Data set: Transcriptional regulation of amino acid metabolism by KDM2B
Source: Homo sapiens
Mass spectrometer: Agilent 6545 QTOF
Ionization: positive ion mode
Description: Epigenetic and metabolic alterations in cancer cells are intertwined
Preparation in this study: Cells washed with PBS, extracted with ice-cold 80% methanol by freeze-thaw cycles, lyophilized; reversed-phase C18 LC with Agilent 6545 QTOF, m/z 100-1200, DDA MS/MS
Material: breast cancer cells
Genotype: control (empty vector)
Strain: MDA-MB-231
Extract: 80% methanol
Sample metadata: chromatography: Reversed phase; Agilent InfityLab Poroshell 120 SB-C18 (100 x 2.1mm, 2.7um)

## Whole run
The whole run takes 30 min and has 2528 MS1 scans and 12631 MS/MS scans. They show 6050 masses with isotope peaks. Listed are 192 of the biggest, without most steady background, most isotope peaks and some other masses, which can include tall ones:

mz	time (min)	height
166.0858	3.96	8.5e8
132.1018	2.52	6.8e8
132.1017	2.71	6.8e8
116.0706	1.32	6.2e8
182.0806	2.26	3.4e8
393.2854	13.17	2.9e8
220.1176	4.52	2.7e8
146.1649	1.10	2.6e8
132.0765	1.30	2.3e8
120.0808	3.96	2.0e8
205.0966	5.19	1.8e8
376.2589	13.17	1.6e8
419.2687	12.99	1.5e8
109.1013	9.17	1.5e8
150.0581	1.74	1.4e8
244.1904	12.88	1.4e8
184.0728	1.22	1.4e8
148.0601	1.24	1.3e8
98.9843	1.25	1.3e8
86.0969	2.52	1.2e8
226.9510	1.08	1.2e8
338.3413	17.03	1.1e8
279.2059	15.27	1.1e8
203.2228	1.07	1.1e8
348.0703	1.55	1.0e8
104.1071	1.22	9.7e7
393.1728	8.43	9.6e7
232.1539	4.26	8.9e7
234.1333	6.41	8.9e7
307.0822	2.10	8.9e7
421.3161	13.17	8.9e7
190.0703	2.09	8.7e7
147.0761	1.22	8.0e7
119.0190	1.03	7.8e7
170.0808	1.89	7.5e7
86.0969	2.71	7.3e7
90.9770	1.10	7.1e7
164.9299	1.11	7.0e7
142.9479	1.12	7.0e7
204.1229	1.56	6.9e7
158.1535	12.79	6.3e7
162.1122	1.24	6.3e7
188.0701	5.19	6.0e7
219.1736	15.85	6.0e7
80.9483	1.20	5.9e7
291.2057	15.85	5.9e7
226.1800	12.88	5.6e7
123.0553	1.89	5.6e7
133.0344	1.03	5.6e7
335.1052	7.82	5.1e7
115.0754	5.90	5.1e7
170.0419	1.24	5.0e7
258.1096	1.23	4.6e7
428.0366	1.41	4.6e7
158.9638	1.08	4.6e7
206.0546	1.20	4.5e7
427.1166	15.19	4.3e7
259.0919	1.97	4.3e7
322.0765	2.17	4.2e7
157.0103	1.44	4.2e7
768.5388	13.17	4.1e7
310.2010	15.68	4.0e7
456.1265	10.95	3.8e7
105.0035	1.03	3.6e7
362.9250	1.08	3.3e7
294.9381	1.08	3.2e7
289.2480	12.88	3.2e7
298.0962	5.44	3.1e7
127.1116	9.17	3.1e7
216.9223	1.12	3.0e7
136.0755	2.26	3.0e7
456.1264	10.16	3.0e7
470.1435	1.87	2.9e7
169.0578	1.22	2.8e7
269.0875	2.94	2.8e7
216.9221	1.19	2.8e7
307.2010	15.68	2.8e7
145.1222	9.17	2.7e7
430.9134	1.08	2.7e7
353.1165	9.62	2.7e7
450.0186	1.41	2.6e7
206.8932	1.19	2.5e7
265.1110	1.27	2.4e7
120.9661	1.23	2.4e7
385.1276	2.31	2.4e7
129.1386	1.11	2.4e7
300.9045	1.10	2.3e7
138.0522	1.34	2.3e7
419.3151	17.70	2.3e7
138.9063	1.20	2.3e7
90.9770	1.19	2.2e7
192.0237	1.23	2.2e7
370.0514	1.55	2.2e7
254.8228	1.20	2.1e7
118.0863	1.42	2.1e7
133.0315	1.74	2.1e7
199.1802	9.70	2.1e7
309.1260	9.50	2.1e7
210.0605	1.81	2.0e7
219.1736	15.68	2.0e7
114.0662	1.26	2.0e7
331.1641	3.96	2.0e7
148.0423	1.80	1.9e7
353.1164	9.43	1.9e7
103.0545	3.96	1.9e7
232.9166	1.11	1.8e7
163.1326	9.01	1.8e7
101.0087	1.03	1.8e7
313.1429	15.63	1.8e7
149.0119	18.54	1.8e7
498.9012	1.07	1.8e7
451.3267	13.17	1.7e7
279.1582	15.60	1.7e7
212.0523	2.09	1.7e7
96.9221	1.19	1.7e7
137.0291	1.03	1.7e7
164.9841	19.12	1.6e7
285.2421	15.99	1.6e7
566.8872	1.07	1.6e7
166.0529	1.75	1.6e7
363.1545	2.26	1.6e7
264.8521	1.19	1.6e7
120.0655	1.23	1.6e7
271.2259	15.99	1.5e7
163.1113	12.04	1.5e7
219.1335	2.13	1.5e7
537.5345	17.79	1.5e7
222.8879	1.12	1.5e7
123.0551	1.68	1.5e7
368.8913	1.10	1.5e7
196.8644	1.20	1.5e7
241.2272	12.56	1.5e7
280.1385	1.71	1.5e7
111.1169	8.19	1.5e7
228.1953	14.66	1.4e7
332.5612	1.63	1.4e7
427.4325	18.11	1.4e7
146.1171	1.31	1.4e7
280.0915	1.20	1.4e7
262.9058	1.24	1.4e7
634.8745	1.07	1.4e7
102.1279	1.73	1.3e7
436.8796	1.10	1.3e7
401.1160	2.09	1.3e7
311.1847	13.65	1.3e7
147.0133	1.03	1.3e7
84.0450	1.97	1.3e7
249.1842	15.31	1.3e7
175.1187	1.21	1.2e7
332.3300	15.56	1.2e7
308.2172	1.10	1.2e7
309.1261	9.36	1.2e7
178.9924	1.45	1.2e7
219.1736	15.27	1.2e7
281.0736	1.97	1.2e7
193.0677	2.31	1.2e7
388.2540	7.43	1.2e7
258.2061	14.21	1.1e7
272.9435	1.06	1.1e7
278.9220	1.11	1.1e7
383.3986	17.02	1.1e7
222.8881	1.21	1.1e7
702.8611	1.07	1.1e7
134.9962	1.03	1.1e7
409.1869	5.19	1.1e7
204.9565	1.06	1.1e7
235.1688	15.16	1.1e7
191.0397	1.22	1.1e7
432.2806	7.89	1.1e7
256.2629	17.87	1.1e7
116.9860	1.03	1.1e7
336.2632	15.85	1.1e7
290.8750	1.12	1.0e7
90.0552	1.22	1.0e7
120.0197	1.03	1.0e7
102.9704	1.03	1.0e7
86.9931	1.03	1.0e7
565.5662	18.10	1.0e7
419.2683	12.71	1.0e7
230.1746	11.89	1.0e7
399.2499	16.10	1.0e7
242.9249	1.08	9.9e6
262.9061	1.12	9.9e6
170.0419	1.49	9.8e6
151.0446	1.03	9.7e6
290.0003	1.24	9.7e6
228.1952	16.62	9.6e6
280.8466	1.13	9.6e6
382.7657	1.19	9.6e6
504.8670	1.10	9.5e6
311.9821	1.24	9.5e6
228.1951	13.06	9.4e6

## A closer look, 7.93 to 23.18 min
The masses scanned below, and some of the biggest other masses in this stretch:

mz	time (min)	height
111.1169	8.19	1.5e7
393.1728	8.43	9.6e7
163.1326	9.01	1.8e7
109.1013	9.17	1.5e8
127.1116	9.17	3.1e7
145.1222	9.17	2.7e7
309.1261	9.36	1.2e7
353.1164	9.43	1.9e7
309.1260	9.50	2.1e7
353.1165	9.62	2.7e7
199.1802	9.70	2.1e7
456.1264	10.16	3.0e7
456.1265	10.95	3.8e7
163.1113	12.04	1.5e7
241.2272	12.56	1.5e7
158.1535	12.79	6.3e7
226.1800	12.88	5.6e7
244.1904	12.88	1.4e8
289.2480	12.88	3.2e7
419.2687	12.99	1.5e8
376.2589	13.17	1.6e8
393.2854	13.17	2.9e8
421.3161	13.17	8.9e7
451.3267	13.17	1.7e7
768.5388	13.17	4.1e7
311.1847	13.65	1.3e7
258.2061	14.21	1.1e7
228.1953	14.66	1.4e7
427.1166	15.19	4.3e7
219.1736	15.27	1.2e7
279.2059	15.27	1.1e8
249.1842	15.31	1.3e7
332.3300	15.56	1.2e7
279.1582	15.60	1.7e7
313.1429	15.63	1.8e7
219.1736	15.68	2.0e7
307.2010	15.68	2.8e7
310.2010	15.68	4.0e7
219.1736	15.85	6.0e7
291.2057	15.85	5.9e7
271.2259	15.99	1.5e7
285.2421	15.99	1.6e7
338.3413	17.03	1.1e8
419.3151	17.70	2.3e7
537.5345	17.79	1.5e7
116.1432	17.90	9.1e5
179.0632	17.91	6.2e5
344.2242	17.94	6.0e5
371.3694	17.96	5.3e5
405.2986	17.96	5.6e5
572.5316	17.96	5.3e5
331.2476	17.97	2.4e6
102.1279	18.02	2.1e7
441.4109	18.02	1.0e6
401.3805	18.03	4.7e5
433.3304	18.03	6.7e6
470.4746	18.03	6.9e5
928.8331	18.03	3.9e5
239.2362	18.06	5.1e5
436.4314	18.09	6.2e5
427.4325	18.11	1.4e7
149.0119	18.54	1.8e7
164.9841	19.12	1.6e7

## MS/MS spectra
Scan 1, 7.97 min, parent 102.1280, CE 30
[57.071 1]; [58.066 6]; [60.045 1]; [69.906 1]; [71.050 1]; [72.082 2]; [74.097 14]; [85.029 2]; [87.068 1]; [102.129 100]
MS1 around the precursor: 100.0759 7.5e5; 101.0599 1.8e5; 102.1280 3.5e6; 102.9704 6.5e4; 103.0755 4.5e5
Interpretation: [M+H]+ of C6H15N, probably Triethylamine, CCN(CC)CC. Confidence 0.76. Likely class: Organonitrogen compounds.
Ranked candidates for C6H15N [M+H]+:
- Triethylamine, CCN(CC)CC: 0.76
- other: 0.24
Peaks:
- 57.071 = C4H9+
- 58.066 = C3H8N+
- 72.082 = C4H10N+
- 74.097 = C4H12N+
- 102.129 = C6H16N+ precursor

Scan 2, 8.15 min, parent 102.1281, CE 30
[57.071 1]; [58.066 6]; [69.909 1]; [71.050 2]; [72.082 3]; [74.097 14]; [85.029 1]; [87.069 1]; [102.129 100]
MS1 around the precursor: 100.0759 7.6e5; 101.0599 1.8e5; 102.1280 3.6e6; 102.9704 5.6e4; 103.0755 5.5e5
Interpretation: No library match. Formula: undetermined. Neutral losses: C2H4 to 74.097. Fragments with one fitting formula: 74.097 C4H12N+.

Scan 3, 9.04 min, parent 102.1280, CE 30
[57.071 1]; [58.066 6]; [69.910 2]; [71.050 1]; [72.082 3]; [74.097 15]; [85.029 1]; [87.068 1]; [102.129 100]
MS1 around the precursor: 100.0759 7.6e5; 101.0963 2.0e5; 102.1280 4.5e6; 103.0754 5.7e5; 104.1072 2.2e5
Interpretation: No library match. Formula: undetermined. Neutral losses: C2H4 to 74.097. Fragments with one fitting formula: 74.097 C4H12N+.

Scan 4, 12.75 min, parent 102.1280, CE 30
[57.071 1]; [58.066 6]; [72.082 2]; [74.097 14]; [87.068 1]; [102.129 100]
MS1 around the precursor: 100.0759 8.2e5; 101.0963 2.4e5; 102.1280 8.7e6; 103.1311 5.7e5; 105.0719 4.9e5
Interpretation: [M+H]+ of C6H15N, probably Triethylamine, CCN(CC)CC. Confidence 0.78. Likely class: Organonitrogen compounds.
Ranked candidates for C6H15N [M+H]+:
- Triethylamine, CCN(CC)CC: 0.78
- other: 0.22
Peaks:
- 57.071 = C4H9+
- 58.066 = C3H8N+
- 72.082 = C4H10N+
- 74.097 = C4H12N+
- 102.129 = C6H16N+ precursor

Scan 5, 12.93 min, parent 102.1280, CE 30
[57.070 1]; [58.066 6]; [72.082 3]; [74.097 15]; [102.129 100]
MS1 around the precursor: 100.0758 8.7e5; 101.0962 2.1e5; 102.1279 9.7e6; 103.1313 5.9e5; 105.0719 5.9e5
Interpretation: [M+H]+ of C6H15N, probably Triethylamine, CCN(CC)CC. Confidence 0.78. Likely class: Organonitrogen compounds.
Ranked candidates for C6H15N [M+H]+:
- Triethylamine, CCN(CC)CC: 0.78
- other: 0.22
Peaks:
- 57.070 = C4H9+
- 58.066 = C3H8N+
- 72.082 = C4H10N+
- 74.097 = C4H12N+
- 102.129 = C6H16N+ precursor

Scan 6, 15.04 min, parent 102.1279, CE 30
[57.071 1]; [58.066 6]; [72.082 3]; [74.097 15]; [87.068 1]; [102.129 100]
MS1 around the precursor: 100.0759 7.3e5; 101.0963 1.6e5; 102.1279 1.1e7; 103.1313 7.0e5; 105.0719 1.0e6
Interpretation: [M+H]+ of C6H15N, probably Triethylamine, CCN(CC)CC. Confidence 0.78. Likely class: Organonitrogen compounds.
Ranked candidates for C6H15N [M+H]+:
- Triethylamine, CCN(CC)CC: 0.78
- other: 0.22
Peaks:
- 57.071 = C4H9+
- 58.066 = C3H8N+
- 72.082 = C4H10N+
- 74.097 = C4H12N+
- 102.129 = C6H16N+ precursor

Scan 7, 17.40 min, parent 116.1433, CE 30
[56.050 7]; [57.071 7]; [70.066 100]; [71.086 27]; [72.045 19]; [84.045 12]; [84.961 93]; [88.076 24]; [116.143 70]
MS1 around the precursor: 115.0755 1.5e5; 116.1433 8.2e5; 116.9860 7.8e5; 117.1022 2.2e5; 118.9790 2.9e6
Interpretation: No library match. Formula: undetermined. Neutral losses: C2H7N to 71.086. Fragments with one fitting formula: 71.086 C5H11+.

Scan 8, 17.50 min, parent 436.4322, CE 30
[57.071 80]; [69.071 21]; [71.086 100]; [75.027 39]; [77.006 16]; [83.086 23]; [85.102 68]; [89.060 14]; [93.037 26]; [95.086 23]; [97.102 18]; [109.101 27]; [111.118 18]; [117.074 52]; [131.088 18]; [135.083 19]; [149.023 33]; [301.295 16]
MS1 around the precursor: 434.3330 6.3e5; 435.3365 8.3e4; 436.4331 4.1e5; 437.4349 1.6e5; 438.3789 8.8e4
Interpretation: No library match. Formula: undetermined. Fragments with one fitting formula: 111.118 C8H15+, 109.101 C8H13+, 97.102 C7H13+, 95.086 C7H11+, 89.060 C4H9O2+, 85.102 C6H13+, 83.086 C6H11+, 71.086 C5H11+, 69.071 C5H9+.

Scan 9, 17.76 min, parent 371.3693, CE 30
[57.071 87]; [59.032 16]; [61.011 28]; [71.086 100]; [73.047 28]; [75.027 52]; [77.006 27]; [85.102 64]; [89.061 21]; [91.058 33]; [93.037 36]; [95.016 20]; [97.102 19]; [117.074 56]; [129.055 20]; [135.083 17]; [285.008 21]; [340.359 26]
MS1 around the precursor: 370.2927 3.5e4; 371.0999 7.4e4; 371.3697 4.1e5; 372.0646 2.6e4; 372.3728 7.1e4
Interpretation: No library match. Formula: undetermined. Fragments with one fitting formula: 129.055 C6H9O3+, 97.102 C7H13+, 89.061 C4H9O2+, 85.102 C6H13+, 71.086 C5H11+, 57.071 C4H9+.

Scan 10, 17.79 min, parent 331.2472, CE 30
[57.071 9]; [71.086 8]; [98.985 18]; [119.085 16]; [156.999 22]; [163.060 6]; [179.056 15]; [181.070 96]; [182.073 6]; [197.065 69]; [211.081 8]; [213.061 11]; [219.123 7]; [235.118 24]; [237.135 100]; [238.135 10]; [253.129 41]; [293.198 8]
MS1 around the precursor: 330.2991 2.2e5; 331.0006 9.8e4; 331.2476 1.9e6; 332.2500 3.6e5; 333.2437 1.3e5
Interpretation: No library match. Formula: undetermined.

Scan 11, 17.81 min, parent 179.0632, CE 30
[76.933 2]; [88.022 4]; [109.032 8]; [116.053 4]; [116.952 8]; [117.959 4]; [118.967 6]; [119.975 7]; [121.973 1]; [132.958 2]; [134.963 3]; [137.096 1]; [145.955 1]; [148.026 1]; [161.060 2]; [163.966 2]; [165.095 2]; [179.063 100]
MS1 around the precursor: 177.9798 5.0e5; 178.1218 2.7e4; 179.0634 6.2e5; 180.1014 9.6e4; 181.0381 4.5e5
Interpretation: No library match. Formula: undetermined.

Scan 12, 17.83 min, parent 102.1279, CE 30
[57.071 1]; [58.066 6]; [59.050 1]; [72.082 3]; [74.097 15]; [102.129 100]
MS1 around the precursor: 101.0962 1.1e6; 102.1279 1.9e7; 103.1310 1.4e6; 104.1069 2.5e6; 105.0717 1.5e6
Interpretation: [M+H]+ of C6H15N, probably Triethylamine, CCN(CC)CC. Confidence 0.78. Likely class: Organonitrogen compounds.
Ranked candidates for C6H15N [M+H]+:
- Triethylamine, CCN(CC)CC: 0.78
- other: 0.22
Peaks:
- 57.071 = C4H9+
- 58.066 = C3H8N+
- 72.082 = C4H10N+
- 74.097 = C4H12N+
- 102.129 = C6H16N+ precursor

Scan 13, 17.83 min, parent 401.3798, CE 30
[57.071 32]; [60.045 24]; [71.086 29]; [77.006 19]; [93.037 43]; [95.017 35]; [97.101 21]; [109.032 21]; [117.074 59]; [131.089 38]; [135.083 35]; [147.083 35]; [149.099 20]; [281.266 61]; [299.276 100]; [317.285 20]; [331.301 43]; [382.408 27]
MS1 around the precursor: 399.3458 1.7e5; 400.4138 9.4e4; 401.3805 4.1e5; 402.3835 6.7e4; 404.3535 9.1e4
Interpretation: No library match. Formula: undetermined. Fragments with one fitting formula: 97.101 C7H13+, 71.086 C5H11+, 60.045 C2H6NO+.

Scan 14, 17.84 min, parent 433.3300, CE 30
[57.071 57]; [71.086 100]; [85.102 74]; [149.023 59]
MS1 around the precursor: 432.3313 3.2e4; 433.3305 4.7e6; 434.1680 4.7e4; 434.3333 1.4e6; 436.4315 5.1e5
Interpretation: Ion C27H45O4+, likely [M+H]+ of C27H44O4; structure open. Confidence 0.92. Likely class: Benzene and substituted derivatives.
Ranked candidates for C27H44O4 [M+H]+:
- CC(C)CCCCCCCOC(=O)c1ccccc1C(=O)OCCCCCCC(C)C: 0.14
- 2-O-decyl 1-O-nonyl benzene-1,2-dicarboxylate, CCCCCCCCCCOC(=O)c1ccccc1C(=O)OCCCCCCCCC: 0.09
- other: 0.77
Peaks:
- 57.071 = C4H9+
- 71.086 = C5H11+
- 85.102 = C6H13+
- 149.023 = C8H5O3+

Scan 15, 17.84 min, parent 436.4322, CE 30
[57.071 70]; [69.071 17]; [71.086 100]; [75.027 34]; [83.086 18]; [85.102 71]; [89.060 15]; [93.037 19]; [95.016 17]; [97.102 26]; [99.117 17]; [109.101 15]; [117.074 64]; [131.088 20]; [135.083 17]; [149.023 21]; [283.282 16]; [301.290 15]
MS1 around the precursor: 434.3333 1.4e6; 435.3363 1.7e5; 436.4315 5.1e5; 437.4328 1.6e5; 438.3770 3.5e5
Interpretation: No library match. Formula: undetermined. Fragments with one fitting formula: 109.101 C8H13+, 99.117 C7H15+, 97.102 C7H13+, 89.060 C4H9O2+, 85.102 C6H13+, 83.086 C6H11+, 71.086 C5H11+.

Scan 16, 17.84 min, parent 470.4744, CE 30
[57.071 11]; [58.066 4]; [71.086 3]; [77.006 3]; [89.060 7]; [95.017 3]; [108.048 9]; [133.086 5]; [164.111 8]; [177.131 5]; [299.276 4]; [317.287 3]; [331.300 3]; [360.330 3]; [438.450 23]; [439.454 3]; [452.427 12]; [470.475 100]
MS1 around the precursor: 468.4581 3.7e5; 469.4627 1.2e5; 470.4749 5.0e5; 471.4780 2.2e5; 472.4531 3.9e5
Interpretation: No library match. Formula: undetermined. Neutral losses: CH4O to 438.450. Fragments with one fitting formula: 133.086 C6H13O3+, 89.060 C4H9O2+, 71.086 C5H11+, 58.066 C3H8N+.

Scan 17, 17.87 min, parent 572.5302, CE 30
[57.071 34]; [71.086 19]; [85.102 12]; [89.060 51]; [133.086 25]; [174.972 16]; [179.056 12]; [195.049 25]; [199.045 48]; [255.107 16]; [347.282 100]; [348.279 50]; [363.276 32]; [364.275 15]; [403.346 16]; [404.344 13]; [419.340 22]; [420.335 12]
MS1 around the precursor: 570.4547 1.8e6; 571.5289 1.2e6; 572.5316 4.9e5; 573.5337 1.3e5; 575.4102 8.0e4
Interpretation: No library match. Formula: undetermined. Fragments with one fitting formula: 133.086 C6H13O3+, 89.060 C4H9O2+, 85.102 C6H13+, 71.086 C5H11+.

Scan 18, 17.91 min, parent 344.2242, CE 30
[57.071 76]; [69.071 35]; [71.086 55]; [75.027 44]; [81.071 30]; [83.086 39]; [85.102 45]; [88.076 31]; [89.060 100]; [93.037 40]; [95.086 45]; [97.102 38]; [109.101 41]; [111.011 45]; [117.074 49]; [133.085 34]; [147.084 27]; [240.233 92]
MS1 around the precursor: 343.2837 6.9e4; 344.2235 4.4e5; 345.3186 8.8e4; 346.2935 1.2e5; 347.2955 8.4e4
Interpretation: The ion is C18H34NO3S+. Confidence 0.90.
Peaks:
- 57.071 = C4H9+
- 69.071 = C5H9+
- 71.086 = C5H11+
- 75.027 = C3H7S+
- 81.071 = C6H9+
- 83.086 = C6H11+
- 85.102 = C6H13+
- 88.076 = C4H10NO+
- 93.037 = C3H9OS+
- 95.086 = C7H11+
- 97.102 = C7H13+
- 109.101 = C8H13+
- 111.011 = C2H7O3S+
- 117.074 = C6H13S+
- 147.084 = C7H15OS+
- 240.233 = C15H30NO+

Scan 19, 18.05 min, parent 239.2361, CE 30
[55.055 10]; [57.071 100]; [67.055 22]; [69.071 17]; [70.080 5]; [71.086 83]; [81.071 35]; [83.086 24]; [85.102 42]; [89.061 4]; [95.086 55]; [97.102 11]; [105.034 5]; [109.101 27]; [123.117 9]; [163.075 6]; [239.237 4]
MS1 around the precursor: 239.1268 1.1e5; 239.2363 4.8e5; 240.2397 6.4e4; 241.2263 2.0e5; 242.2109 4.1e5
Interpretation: The ion is C16H31O+. Confidence 1.00.
Peaks:
- 55.055 = C4H7+
- 57.071 = C4H9+
- 67.055 = C5H7+
- 69.071 = C5H9+
- 71.086 = C5H11+
- 81.071 = C6H9+
- 83.086 = C6H11+
- 85.102 = C6H13+
- 95.086 = C7H11+
- 97.102 = C7H13+
- 109.101 = C8H13+
- 123.117 = C9H15+
- 239.237 = C16H31O+ precursor

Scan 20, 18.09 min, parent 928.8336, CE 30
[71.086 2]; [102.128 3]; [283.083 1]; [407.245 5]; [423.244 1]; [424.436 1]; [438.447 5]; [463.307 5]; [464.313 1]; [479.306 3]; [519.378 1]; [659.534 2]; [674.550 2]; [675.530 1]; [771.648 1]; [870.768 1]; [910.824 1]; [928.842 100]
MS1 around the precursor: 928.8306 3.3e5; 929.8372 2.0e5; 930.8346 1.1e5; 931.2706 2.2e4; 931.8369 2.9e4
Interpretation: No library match. Formula: undetermined. Fragments with one fitting formula: 102.128 C6H16N+, 71.086 C5H11+.

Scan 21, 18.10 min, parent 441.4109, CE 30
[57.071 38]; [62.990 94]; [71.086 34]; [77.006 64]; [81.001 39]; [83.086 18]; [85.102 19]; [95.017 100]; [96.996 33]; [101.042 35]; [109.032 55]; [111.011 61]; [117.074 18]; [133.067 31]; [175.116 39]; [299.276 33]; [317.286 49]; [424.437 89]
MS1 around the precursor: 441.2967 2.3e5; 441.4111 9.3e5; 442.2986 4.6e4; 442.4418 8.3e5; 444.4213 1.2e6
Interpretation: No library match. Formula: undetermined. Fragments with one fitting formula: 85.102 C6H13+, 83.086 C6H11+, 71.086 C5H11+.

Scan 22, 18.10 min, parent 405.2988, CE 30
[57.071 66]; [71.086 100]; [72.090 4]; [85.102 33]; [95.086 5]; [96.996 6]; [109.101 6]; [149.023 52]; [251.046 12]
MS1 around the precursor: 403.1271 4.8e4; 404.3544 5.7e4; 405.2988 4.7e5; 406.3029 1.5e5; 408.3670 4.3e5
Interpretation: [M+H]+ of C25H40O4; a weak lead is 2-O-(6-methylheptyl) 1-O-nonyl benzene-1,2-dicarboxylate, CCCCCCCCCOC(=O)c1ccccc1C(=O)OCCCCCC(C)C or something close to it. Confidence 0.51. Likely class: Benzene and substituted derivatives.
Peaks:
- 57.071 = C4H9+
- 71.086 = C5H11+
- 85.102 = C6H13+
- 95.086 = C7H11+
- 109.101 = C8H13+
- 149.023 = C8H5O3+

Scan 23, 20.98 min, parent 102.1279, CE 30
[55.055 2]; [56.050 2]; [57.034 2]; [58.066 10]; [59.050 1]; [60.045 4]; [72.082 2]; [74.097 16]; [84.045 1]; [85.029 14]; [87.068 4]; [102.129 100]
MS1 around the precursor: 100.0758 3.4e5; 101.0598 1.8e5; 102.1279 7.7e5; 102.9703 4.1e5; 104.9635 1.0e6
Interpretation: Ion C6H16N+, likely [M+H]+ of C6H15N; structure open. Confidence 0.99. Likely class: Organonitrogen compounds.
Ranked candidates for C6H15N [M+H]+:
- Triethylamine, CCN(CC)CC: 0.41
- hexylamine, CCCCCCN: 0.05
- other: 0.54
Peaks:
- 55.055 = C4H7+
- 58.066 = C3H8N+
- 72.082 = C4H10N+
- 74.097 = C4H12N+
- 102.129 = C6H16N+ precursor

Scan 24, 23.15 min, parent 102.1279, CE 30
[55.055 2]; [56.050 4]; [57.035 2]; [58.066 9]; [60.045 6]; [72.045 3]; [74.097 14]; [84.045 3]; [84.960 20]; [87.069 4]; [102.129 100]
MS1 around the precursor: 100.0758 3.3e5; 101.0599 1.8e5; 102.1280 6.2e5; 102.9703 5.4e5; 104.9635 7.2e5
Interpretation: Best ion formula, uncertain: C6H16N+.

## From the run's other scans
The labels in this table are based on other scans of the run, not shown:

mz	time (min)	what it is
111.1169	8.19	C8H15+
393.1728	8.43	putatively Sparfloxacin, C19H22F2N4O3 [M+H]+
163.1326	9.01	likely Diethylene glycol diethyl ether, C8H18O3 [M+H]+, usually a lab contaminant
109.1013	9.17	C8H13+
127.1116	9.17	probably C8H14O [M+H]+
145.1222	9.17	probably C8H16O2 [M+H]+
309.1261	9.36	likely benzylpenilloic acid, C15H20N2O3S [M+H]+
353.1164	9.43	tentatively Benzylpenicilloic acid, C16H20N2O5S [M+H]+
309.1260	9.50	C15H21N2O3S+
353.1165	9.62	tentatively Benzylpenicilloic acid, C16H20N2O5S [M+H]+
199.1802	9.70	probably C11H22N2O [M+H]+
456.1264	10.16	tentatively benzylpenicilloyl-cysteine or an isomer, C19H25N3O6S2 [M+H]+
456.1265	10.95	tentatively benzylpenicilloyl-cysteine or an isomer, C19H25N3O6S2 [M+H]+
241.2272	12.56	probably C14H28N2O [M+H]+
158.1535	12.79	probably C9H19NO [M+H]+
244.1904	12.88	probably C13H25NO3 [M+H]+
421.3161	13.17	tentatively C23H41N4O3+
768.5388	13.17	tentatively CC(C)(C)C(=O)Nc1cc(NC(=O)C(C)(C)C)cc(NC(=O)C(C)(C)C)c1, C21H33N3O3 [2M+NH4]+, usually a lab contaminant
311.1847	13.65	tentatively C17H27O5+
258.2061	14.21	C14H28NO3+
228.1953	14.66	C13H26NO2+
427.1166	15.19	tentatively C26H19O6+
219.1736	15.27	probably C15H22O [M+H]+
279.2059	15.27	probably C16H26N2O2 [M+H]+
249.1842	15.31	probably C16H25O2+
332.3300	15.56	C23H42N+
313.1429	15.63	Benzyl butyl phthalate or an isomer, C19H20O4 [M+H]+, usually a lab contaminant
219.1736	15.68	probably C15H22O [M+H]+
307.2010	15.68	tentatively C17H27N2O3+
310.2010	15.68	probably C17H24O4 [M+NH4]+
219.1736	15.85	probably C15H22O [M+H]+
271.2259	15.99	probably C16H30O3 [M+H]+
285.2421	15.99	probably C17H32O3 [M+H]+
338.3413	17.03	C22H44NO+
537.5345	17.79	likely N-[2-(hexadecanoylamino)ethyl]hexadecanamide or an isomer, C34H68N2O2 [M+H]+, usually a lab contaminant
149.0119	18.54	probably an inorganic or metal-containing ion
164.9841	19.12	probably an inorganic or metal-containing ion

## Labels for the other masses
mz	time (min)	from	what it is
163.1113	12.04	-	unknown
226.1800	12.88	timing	probably [M+H-H2O]+ of the molecule that gives 244.1904 (C13H25NO3)
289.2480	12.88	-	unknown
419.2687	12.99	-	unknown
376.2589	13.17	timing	probably [M+H]+ of the molecule that gives 768.5388 (C21H33N3O3), usually a lab contaminant
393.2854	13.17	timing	probably [M+NH4]+ of the molecule that gives 768.5388 (C21H33N3O3), usually a lab contaminant
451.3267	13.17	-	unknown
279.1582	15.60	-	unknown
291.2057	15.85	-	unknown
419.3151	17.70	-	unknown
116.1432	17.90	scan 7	unknown
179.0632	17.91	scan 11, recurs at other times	unknown (perhaps background, or a peak's tail)
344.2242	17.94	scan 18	C18H34NO3S+
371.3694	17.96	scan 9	unknown
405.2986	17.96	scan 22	tentatively 2-O-(6-methylheptyl) 1-O-nonyl benzene-1,2-dicarboxylate or an isomer, C25H40O4 [M+H]+, usually a lab contaminant
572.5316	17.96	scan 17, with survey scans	probably an isotope peak of 571.5289
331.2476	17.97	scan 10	unknown
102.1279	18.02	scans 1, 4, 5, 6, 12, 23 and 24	likely Triethylamine, C6H15N [M+H]+, usually a lab contaminant
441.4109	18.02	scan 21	unknown
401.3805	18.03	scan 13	unknown
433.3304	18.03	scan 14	probably C27H44O4 [M+H]+
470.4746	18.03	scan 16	unknown
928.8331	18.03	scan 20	unknown
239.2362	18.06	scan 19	C16H31O+
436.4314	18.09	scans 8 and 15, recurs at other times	unknown (perhaps background, or a peak's tail)
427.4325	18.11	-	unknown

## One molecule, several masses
- At 12.88 min, 2 masses probably come from one molecule, C13H25NO3: 244.1904 [M+H]+ and 226.1800 [M+H-H2O]+.
- At 13.17 min, 3 masses probably come from one molecule, tentatively CC(C)(C)C(=O)Nc1cc(NC(=O)C(C)(C)C)cc(NC(=O)C(C)(C)C)c1 (C21H33N3O3), usually a lab contaminant: 768.5388 [2M+NH4]+, 376.2589 [M+H]+ and 393.2854 [M+NH4]+.